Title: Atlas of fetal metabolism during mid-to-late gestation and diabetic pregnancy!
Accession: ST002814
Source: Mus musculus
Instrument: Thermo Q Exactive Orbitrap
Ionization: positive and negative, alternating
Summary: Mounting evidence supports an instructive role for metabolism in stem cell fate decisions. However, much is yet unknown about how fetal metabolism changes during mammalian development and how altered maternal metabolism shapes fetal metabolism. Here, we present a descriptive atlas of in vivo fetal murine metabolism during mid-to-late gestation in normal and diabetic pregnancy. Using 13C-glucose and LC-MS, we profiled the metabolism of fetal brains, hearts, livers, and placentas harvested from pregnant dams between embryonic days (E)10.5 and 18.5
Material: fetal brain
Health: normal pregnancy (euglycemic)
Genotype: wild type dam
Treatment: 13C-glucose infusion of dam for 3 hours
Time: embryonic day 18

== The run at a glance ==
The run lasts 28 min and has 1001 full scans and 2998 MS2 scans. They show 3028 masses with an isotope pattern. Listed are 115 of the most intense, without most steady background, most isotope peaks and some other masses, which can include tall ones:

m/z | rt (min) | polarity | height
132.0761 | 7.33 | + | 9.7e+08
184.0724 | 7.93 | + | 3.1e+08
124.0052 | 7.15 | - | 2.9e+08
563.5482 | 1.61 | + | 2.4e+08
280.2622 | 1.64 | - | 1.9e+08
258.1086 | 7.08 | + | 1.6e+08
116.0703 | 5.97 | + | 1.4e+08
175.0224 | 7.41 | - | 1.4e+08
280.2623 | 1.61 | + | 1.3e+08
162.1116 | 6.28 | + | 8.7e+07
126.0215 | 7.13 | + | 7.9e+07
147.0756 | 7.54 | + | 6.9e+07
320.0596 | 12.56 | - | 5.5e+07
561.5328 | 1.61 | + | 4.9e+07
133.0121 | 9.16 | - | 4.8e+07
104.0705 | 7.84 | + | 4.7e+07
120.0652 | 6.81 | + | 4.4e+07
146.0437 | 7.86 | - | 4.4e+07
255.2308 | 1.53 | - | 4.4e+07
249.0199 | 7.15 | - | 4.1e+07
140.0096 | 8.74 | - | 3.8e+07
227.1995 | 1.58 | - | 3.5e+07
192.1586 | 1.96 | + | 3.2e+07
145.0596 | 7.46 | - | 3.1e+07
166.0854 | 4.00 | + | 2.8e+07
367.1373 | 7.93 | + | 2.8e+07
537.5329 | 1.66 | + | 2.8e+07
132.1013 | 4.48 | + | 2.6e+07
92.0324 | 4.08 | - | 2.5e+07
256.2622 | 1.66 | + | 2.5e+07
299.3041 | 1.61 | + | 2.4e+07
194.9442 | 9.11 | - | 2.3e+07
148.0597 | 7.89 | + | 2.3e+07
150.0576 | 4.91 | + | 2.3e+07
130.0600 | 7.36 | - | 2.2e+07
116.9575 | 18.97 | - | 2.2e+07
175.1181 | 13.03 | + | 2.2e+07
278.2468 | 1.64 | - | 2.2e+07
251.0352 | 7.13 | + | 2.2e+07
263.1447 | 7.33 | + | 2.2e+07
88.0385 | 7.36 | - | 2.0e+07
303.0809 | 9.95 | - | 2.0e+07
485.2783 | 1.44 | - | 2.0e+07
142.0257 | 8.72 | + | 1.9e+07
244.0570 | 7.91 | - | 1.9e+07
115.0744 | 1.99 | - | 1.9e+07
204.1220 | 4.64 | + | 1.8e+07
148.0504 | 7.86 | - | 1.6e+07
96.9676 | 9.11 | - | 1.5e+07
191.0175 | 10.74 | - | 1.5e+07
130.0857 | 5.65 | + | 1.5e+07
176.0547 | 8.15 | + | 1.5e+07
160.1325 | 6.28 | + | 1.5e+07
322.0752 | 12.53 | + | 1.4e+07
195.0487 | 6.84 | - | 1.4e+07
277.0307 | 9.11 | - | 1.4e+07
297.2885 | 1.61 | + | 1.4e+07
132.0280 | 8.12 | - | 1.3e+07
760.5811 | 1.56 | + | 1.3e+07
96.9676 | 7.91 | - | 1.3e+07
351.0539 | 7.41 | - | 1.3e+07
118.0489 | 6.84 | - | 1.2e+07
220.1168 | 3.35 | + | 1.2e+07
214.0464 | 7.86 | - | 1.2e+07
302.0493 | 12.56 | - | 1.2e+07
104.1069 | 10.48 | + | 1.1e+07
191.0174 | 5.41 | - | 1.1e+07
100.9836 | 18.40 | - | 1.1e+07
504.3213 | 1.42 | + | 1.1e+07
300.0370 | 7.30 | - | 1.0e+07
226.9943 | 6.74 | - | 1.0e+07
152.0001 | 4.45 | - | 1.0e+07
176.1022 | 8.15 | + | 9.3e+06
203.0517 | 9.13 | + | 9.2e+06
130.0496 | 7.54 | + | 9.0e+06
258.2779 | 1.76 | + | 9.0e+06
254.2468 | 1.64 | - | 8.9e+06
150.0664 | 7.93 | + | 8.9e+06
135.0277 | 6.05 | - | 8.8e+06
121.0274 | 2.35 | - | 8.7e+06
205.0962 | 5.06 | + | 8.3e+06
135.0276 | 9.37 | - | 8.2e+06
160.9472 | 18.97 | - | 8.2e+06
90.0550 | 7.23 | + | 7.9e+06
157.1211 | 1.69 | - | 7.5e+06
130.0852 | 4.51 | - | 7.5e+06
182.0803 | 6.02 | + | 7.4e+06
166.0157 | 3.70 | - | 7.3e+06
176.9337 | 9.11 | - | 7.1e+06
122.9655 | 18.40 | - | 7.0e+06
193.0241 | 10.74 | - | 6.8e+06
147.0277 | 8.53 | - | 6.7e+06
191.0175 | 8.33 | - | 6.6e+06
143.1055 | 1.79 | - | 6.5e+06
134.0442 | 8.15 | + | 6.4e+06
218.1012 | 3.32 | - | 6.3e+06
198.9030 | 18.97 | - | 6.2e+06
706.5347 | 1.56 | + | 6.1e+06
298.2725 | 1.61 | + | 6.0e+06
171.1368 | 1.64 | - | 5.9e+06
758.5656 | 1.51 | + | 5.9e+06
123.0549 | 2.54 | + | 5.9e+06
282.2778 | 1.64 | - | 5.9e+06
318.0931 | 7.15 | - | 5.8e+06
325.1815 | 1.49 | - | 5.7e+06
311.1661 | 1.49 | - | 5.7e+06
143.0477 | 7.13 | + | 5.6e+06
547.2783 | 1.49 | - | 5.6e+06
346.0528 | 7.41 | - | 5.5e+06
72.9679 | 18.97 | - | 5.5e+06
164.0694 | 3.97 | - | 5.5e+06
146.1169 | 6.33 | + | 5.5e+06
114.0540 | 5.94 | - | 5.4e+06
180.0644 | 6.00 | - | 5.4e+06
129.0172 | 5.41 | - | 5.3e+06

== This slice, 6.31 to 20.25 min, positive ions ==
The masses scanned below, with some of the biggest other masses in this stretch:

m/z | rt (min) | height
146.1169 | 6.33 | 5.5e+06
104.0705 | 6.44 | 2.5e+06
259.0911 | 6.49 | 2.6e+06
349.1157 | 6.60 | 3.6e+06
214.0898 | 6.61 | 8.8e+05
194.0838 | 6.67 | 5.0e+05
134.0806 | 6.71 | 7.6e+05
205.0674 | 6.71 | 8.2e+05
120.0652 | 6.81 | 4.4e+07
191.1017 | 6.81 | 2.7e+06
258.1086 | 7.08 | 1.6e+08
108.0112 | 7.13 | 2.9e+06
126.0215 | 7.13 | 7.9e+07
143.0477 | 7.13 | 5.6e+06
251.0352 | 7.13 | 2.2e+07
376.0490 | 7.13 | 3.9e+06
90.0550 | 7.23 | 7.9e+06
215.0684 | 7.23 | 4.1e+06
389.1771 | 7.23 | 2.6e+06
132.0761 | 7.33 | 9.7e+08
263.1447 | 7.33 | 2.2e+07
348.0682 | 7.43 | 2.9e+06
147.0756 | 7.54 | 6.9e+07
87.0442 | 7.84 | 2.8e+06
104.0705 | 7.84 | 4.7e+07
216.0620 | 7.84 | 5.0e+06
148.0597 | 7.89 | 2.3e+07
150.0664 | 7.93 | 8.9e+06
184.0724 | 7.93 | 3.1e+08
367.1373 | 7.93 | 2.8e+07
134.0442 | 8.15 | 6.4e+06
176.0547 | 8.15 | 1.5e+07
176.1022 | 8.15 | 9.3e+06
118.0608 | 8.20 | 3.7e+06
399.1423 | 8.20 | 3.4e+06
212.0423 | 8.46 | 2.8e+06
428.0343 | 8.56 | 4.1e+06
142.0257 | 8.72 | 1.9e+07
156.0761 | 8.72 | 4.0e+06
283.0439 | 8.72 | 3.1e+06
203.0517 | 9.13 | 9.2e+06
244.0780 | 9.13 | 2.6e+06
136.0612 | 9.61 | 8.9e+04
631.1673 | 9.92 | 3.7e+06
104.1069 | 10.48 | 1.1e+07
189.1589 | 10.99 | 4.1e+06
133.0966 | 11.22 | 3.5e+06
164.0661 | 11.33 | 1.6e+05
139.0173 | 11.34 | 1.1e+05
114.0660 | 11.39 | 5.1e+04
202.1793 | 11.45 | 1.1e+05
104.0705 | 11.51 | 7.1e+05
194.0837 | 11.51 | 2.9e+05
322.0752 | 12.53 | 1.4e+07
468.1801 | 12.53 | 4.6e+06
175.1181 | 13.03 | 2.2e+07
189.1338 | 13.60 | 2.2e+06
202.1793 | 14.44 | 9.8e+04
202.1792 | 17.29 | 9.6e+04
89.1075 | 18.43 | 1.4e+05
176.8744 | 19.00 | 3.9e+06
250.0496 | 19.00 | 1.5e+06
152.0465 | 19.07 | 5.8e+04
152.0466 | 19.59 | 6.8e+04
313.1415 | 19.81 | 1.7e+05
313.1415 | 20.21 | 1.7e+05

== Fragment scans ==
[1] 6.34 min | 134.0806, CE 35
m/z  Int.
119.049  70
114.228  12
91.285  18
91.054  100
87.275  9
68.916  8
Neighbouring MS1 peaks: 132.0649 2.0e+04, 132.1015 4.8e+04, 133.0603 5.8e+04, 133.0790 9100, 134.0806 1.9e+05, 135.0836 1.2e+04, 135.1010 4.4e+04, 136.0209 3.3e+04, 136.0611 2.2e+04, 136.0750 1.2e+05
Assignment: Ion formula C5H12NO3+; adduct and structure open. This scan alone may not settle the call. Some main peaks are unassigned, so the spectrum may be mixed.

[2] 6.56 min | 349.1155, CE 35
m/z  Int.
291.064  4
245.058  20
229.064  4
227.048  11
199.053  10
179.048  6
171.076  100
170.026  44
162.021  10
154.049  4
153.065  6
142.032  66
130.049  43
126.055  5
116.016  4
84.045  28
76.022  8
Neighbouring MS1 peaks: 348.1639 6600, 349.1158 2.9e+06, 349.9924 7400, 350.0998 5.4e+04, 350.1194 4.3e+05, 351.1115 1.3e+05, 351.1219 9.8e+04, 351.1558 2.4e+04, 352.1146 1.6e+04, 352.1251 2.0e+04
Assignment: C12H21N4O6S+; most likely C12H20N4O6S as [M+H]+. No structure assigned.
Fragment ions: m/z 291.064 C10H15N2O6S+ (loss of C2H6N2) | m/z 245.058 C9H13N2O4S+ | m/z 229.064 C9H13N2O3S+ | m/z 227.048 C9H11N2O3S+ | m/z 199.053 C8H11N2O2S+ | m/z 179.048 C5H11N2O3S+ | m/z 171.076 C7H11N2O3+ | m/z 170.026 C7H8NO2S+ | m/z 162.021 C5H8NO3S+ | m/z 154.049 C7H8NO3+ | m/z 153.065 C7H9N2O2+ | m/z 142.032 C6H8NOS+ | m/z 130.049 C5H8NO3+ | m/z 126.055 C6H8NO2+ | m/z 116.016 C4H6NOS+ | m/z 84.045 C4H6NO+ | m/z 76.022 C2H6NS+

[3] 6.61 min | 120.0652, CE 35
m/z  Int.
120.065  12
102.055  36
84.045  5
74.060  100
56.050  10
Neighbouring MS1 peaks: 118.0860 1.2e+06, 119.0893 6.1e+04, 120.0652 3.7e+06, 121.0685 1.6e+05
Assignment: C4H10NO3+; most likely C4H9NO3 as [M+H]+. No structure assigned. Likely class: Carboxylic acids and derivatives.
Possible structures for C4H9NO3 [M+H]+ (probability): threonine, CC(O)C(N)C(=O)O, p=0.16 | something else, p=0.84
Fragment ions: m/z 120.065 C4H10NO3+ (precursor) | m/z 102.055 C4H8NO2+ (loss of H2O) | m/z 84.045 C4H6NO+ (loss of 2 H2O) | m/z 74.060 C3H8NO+ (loss of CH2O2) | m/z 56.050 C3H6N+ (loss of CH2O2 + H2O)

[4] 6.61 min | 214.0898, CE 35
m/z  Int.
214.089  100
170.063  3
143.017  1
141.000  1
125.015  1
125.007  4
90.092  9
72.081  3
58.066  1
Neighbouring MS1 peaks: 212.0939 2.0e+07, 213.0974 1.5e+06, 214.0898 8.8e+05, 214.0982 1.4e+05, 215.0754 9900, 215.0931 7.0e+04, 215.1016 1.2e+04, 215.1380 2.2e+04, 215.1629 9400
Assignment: Ion formula C7H18NO4S+; adduct and structure open. Likely class: Organic sulfonic acids and derivatives. What was isolated is the M+2 isotope of that ion.

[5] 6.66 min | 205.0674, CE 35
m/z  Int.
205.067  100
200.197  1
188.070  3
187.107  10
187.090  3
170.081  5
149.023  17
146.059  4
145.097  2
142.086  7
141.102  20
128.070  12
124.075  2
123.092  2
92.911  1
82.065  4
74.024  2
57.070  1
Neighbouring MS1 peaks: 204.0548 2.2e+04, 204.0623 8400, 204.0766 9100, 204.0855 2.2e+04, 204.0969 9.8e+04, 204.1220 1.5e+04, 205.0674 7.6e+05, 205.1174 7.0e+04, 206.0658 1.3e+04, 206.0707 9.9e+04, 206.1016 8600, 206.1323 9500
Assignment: Tentative composition C6H14NaO6+.

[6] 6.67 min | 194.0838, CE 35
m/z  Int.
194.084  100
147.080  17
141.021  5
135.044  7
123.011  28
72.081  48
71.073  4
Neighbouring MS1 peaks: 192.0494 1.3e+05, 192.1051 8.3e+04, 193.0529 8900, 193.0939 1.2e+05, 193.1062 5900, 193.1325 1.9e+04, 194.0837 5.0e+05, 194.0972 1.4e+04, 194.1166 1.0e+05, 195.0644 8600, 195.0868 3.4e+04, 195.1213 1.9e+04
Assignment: Tentative composition C7H16NO3S+.
Fragment ions: m/z 194.084 C7H16NO3S+ (precursor) | m/z 123.011 C3H7O3S+ (loss of C4H9N) | m/z 72.081 C4H10N+

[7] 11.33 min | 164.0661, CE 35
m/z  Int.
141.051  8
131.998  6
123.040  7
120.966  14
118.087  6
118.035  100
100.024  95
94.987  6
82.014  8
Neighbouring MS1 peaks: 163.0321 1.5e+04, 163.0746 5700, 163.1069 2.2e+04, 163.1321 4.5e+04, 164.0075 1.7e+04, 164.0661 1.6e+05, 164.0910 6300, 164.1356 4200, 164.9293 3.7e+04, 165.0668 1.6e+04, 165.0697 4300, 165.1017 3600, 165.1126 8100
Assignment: Likely magnesium adduct ion: MgC6H10N3O+.

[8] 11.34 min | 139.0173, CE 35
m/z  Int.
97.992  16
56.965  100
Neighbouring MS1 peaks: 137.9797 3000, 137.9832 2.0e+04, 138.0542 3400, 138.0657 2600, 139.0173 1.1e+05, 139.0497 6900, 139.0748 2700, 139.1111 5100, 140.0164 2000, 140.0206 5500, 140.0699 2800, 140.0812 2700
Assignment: Likely calcium adduct ion: CaC4H7N2O+. This scan alone may not settle the call.

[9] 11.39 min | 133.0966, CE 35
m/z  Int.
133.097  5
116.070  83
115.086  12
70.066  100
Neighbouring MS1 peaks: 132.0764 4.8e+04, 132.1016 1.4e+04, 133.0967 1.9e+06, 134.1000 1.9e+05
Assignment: Likely Ornithine, NCCCC(N)C(=O)O (C5H12N2O2, [M+H]+). Likely class: Carboxylic acids and derivatives.
Possible structures for C5H12N2O2 [M+H]+ (probability): Ornithine, NCCCC(N)C(=O)O, p=0.83 | something else, p=0.17
Fragment ions: m/z 133.097 C5H13N2O2+ (precursor) | m/z 116.070 C5H10NO2+ (loss of NH3) | m/z 115.086 C5H11N2O+ (loss of H2O) | m/z 70.066 C4H8N+ (loss of CH5NO2)

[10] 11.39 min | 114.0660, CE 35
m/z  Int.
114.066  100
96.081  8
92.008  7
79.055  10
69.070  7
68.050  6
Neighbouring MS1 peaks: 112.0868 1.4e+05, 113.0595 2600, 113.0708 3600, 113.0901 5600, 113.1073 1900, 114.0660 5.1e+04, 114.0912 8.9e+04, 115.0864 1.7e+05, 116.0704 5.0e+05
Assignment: Ion formula C4H8N3O+; adduct and structure open. This scan alone may not settle the call. The spectrum may be mixed.

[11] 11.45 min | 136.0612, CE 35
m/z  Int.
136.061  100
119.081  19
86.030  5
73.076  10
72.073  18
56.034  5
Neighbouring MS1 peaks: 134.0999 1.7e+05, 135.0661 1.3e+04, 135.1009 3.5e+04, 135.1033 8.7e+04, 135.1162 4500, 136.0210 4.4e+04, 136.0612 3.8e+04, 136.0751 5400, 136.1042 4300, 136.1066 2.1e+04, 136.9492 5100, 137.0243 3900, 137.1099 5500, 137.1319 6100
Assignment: Tentative composition C5H6N5+. The spectrum may be mixed.

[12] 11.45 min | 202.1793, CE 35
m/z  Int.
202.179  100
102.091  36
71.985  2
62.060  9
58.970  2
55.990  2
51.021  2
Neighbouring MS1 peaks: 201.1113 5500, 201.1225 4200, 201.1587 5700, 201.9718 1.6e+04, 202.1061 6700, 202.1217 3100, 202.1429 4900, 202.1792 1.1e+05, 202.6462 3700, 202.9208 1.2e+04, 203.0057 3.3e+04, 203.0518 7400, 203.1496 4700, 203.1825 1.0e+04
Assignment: Likely 4-Hydroxy-1-(2-hydroxyethyl)-2,2,6,6-tetramethylpiperidine, CC1(C)CC(O)CC(C)(C)N1CCO (C11H23NO2, [M+H]+). Likely class: Piperidines.
Possible structures for C11H23NO2 [M+H]+ (probability): 4-Hydroxy-1-(2-hydroxyethyl)-2,2,6,6-tetramethylpiperidine, CC1(C)CC(O)CC(C)(C)N1CCO, p=0.77 | 1-(2-hydroxyethyl)-2,2,5,6-tetramethylpiperidin-4-ol, CC1C(O)CC(C)(C)N(CCO)C1C, p=0.04 | 1-(2-hydroxyethyl)-2,2,5,5-tetramethylpiperidin-4-ol, CC1(C)CN(CCO)C(C)(C)CC1O, p=0.04 | something else, p=0.15
Fragment ions: m/z 202.179 C11H24NO2+ (precursor) | m/z 102.091 C5H12NO+ | m/z 62.060 C2H8NO+

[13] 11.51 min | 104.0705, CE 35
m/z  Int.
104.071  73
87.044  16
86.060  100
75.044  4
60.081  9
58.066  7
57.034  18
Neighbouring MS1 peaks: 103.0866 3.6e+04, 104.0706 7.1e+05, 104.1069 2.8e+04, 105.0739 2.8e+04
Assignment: [M+H]+ of C4H9NO2; best candidate, uncertain: 3-aminoisobutanoic acid, CC(CN)C(=O)O.
Possible structures for C4H9NO2 [M+H]+ (probability): 3-aminoisobutanoic acid, CC(CN)C(=O)O, p=0.61 | something else, p=0.39
Fragment ions: m/z 104.071 C4H10NO2+ (precursor) | m/z 87.044 C4H7O2+ (loss of NH3) | m/z 86.060 C4H8NO+ (loss of H2O) | m/z 75.044 C3H7O2+ (loss of CH3N) | m/z 60.081 C3H10N+ (loss of CO2) | m/z 58.066 C3H8N+ (loss of CH2O2) | m/z 57.034 C3H5O+ (loss of CH5NO)

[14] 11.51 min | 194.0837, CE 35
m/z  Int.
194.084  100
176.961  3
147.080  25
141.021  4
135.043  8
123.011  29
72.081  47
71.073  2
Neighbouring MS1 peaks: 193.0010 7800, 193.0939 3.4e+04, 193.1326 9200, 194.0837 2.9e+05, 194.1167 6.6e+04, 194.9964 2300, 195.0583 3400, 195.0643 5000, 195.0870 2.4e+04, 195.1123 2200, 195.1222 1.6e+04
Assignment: Tentative composition C7H16NO3S+.
Fragment ions: m/z 194.084 C7H16NO3S+ (precursor) | m/z 123.011 C3H7O3S+ (loss of C4H9N) | m/z 72.081 C4H10N+

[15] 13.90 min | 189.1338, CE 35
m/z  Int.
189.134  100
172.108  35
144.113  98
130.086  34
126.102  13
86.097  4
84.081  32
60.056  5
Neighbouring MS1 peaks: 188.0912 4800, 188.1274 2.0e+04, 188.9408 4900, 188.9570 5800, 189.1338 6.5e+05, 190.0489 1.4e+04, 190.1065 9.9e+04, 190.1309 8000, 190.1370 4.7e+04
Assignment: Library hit: Homoarginine; C7H16N4O2; [M+H]+; NC(N)=NCCCCC(N)C(=O)O. Class: Carboxylic acids and derivatives.
Fragment ions: m/z 189.134 C7H17N4O2+ (precursor) | m/z 172.108 C7H14N3O2+ (loss of NH3) | m/z 144.113 C6H14N3O+ (loss of CH3NO) | m/z 130.086 C6H12NO2+ (loss of CH5N3) | m/z 126.102 C6H12N3+ (loss of CH5NO2) | m/z 86.097 C5H12N+ | m/z 84.081 C5H10N+

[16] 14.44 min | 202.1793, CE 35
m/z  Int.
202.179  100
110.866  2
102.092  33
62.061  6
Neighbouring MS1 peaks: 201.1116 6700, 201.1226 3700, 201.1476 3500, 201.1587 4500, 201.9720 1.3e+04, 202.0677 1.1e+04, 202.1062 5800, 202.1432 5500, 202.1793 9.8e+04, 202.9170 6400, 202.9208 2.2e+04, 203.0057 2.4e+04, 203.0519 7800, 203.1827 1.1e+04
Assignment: Ion formula C11H24NO2+; adduct and structure open.
Possible structures for C11H23NO2 [M+H]+ (probability): 4-Hydroxy-1-(2-hydroxyethyl)-2,2,6,6-tetramethylpiperidine, CC1(C)CC(O)CC(C)(C)N1CCO, p=0.24 | something else, p=0.76
Fragment ions: m/z 202.179 C11H24NO2+ (precursor) | m/z 102.092 C5H12NO+ | m/z 62.061 C2H8NO+

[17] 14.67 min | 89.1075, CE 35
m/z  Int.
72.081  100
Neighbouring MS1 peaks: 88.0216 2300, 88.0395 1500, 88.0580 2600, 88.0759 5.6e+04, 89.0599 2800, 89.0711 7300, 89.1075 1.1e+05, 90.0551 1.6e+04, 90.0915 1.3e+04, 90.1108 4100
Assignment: Ion formula C4H13N2+; adduct and structure open. Likely class: Organonitrogen compounds.
Possible structures for C4H12N2 [M+H]+ (probability): Putrescine, NCCCCN, p=0.14 | 1,1-Dimethylethylenediamine, CN(C)CCN, p=0.04 | N-Ethylethylenediamine, CCNCCN, p=0.03 | something else, p=0.79
Fragment ions: m/z 72.081 C4H10N+ (loss of NH3)

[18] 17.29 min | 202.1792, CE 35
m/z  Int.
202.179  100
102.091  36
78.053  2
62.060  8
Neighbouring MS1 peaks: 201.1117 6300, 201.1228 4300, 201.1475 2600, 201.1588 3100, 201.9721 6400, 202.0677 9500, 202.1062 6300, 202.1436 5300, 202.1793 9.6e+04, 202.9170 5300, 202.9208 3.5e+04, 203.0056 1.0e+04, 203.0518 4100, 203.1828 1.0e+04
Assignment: Ion formula C11H24NO2+; adduct and structure open.
Possible structures for C11H23NO2 [M+H]+ (probability): 4-Hydroxy-1-(2-hydroxyethyl)-2,2,6,6-tetramethylpiperidine, CC1(C)CC(O)CC(C)(C)N1CCO, p=0.24 | something else, p=0.76
Fragment ions: m/z 202.179 C11H24NO2+ (precursor) | m/z 102.091 C5H12NO+ | m/z 62.060 C2H8NO+

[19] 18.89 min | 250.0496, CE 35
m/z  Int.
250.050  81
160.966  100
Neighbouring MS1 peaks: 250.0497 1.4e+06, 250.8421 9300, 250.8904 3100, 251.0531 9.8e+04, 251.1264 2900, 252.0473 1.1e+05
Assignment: Ion formula C7H17KNO4S+; adduct and structure open. Another ion of the same compound would help confirm this.
Fragment ions: m/z 250.050 C7H17KNO4S+ (precursor) | m/z 160.966 C3H6KO3S+ (loss of C4H11NO)

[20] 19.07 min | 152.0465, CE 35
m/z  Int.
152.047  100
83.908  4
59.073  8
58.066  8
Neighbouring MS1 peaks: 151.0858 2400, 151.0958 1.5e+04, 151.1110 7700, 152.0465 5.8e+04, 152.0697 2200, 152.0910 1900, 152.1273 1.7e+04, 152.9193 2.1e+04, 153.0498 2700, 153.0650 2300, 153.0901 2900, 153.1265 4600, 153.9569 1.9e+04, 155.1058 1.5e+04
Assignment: Ion formula C6H11KNO+; adduct and structure open. Another ion of the same compound would help confirm this.
Fragment ions: m/z 152.047 C6H11KNO+ (precursor) | m/z 58.066 C3H8N+ (loss of C3H3KO)

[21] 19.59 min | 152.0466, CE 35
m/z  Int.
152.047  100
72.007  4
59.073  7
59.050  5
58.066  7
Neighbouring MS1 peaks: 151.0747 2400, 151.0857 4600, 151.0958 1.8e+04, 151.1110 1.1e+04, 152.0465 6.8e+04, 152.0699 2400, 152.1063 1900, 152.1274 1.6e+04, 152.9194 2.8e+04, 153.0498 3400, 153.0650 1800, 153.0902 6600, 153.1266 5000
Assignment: Ion formula C6H11KNO+; adduct and structure open. Another ion of the same compound would help confirm this.
Fragment ions: m/z 152.047 C6H11KNO+ (precursor) | m/z 59.050 C3H7O+ (loss of C3H4KN) | m/z 58.066 C3H8N+ (loss of C3H3KO)

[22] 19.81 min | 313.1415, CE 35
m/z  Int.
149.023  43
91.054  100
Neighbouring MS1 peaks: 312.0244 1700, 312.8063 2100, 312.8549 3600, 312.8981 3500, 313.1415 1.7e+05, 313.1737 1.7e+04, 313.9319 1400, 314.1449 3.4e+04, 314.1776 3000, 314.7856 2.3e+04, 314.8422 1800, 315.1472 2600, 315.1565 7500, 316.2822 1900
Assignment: Ion formula C19H21O4+; adduct and structure open.
Fragment ions: m/z 149.023 C8H5O3+ | m/z 91.054 C7H7+

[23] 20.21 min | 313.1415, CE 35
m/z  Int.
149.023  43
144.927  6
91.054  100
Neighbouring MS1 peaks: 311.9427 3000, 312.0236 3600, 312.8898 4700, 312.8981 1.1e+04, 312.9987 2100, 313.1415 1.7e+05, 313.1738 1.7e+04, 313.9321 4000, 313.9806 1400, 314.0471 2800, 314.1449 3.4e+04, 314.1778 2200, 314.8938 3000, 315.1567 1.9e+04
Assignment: Ion formula C19H21O4+; adduct and structure open. Likely class: Benzene and substituted derivatives.
Fragment ions: m/z 149.023 C8H5O3+ | m/z 91.054 C7H7+

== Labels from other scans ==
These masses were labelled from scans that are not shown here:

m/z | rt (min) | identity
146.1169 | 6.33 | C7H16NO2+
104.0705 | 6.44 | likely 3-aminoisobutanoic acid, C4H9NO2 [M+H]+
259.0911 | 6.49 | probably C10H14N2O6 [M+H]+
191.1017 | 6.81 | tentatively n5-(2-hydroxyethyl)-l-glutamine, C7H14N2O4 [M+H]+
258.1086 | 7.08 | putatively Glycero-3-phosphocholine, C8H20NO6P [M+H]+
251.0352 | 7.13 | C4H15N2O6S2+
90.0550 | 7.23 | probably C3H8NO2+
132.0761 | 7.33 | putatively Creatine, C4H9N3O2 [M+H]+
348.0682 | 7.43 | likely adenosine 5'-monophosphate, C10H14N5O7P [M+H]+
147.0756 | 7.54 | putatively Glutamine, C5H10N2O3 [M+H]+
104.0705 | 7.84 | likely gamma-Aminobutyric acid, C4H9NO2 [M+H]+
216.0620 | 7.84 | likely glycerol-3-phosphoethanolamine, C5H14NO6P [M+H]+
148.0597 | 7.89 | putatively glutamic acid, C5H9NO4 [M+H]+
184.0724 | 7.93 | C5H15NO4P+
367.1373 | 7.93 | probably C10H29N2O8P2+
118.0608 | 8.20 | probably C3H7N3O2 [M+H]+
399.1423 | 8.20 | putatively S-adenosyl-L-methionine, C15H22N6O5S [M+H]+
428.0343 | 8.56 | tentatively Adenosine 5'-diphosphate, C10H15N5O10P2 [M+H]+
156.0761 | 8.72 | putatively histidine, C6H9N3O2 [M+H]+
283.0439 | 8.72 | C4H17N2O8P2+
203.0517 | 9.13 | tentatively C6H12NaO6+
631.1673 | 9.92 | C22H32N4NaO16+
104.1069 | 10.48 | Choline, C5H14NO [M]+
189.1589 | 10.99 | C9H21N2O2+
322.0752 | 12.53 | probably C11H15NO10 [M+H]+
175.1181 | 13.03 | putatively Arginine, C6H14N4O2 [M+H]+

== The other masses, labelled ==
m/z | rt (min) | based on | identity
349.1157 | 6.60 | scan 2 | probably C12H20N4O6S [M+H]+
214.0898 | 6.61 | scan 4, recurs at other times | perhaps an isotope peak of C7H18NO4S+ (perhaps background, or a peak's tail)
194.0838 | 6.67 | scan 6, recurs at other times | tentatively C7H16NO3S+ (perhaps background, or a peak's tail)
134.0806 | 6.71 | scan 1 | probably C5H12NO3+ (the spectrum may be mixed)
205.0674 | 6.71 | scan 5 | tentatively C6H14NaO6+
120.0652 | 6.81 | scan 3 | probably C4H9NO3 [M+H]+
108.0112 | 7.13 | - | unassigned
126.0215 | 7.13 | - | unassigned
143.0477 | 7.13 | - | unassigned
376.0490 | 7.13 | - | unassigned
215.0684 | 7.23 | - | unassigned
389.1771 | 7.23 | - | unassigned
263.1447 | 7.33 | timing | probably [2M+H]+ of the molecule that gives 132.0761 (putatively Creatine)
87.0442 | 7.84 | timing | probably [M+H-NH3]+ of the molecule that gives 104.0705 (likely gamma-Aminobutyric acid)
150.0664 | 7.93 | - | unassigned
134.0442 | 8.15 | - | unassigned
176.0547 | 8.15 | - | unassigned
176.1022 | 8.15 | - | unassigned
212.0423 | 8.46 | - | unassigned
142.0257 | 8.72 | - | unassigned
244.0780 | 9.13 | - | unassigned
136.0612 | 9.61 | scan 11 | tentatively C5H6N5+ (the spectrum may be mixed)
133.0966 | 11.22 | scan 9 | likely Ornithine, C5H12N2O2 [M+H]+
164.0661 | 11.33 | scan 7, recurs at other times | probably a magnesium adduct ion (perhaps background, or a peak's tail)
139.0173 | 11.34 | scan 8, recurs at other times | probably a calcium adduct ion (perhaps background, or a peak's tail)
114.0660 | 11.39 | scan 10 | probably C4H8N3O+ (the spectrum may be mixed)
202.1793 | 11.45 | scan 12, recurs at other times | likely 4-Hydroxy-1-(2-hydroxyethyl)-2,2,6,6-tetramethylpiperidine, C11H23NO2 [M+H]+, usually a lab contaminant (perhaps background, or a peak's tail)
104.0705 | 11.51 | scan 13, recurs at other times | tentatively 3-aminoisobutanoic acid, C4H9NO2 [M+H]+ (perhaps background, or a peak's tail)
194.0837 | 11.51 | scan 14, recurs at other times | tentatively C7H16NO3S+ (perhaps background, or a peak's tail)
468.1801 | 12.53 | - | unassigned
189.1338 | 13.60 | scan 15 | putatively Homoarginine, C7H16N4O2 [M+H]+
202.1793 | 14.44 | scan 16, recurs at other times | C11H24NO2+ (perhaps background, or a peak's tail)
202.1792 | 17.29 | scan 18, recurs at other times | C11H24NO2+ (perhaps background, or a peak's tail)
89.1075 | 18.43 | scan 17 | C4H13N2+
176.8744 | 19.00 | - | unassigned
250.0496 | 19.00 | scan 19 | probably C7H17KNO4S+
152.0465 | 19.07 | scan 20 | probably C6H11KNO+
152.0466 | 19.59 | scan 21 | probably C6H11KNO+
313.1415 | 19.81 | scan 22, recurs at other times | C19H21O4+ (perhaps background, or a peak's tail)
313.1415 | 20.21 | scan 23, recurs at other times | C19H21O4+ (perhaps background, or a peak's tail)

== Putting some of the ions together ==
- At 7.33 min, 2 masses probably come from one molecule, putatively Creatine (C4H9N3O2): 132.0761 [M+H]+ and 263.1447 [2M+H]+.
- At 7.84 min, 2 masses probably come from one molecule, likely gamma-Aminobutyric acid (C4H9NO2): 104.0705 [M+H]+ and 87.0442 [M+H-NH3]+.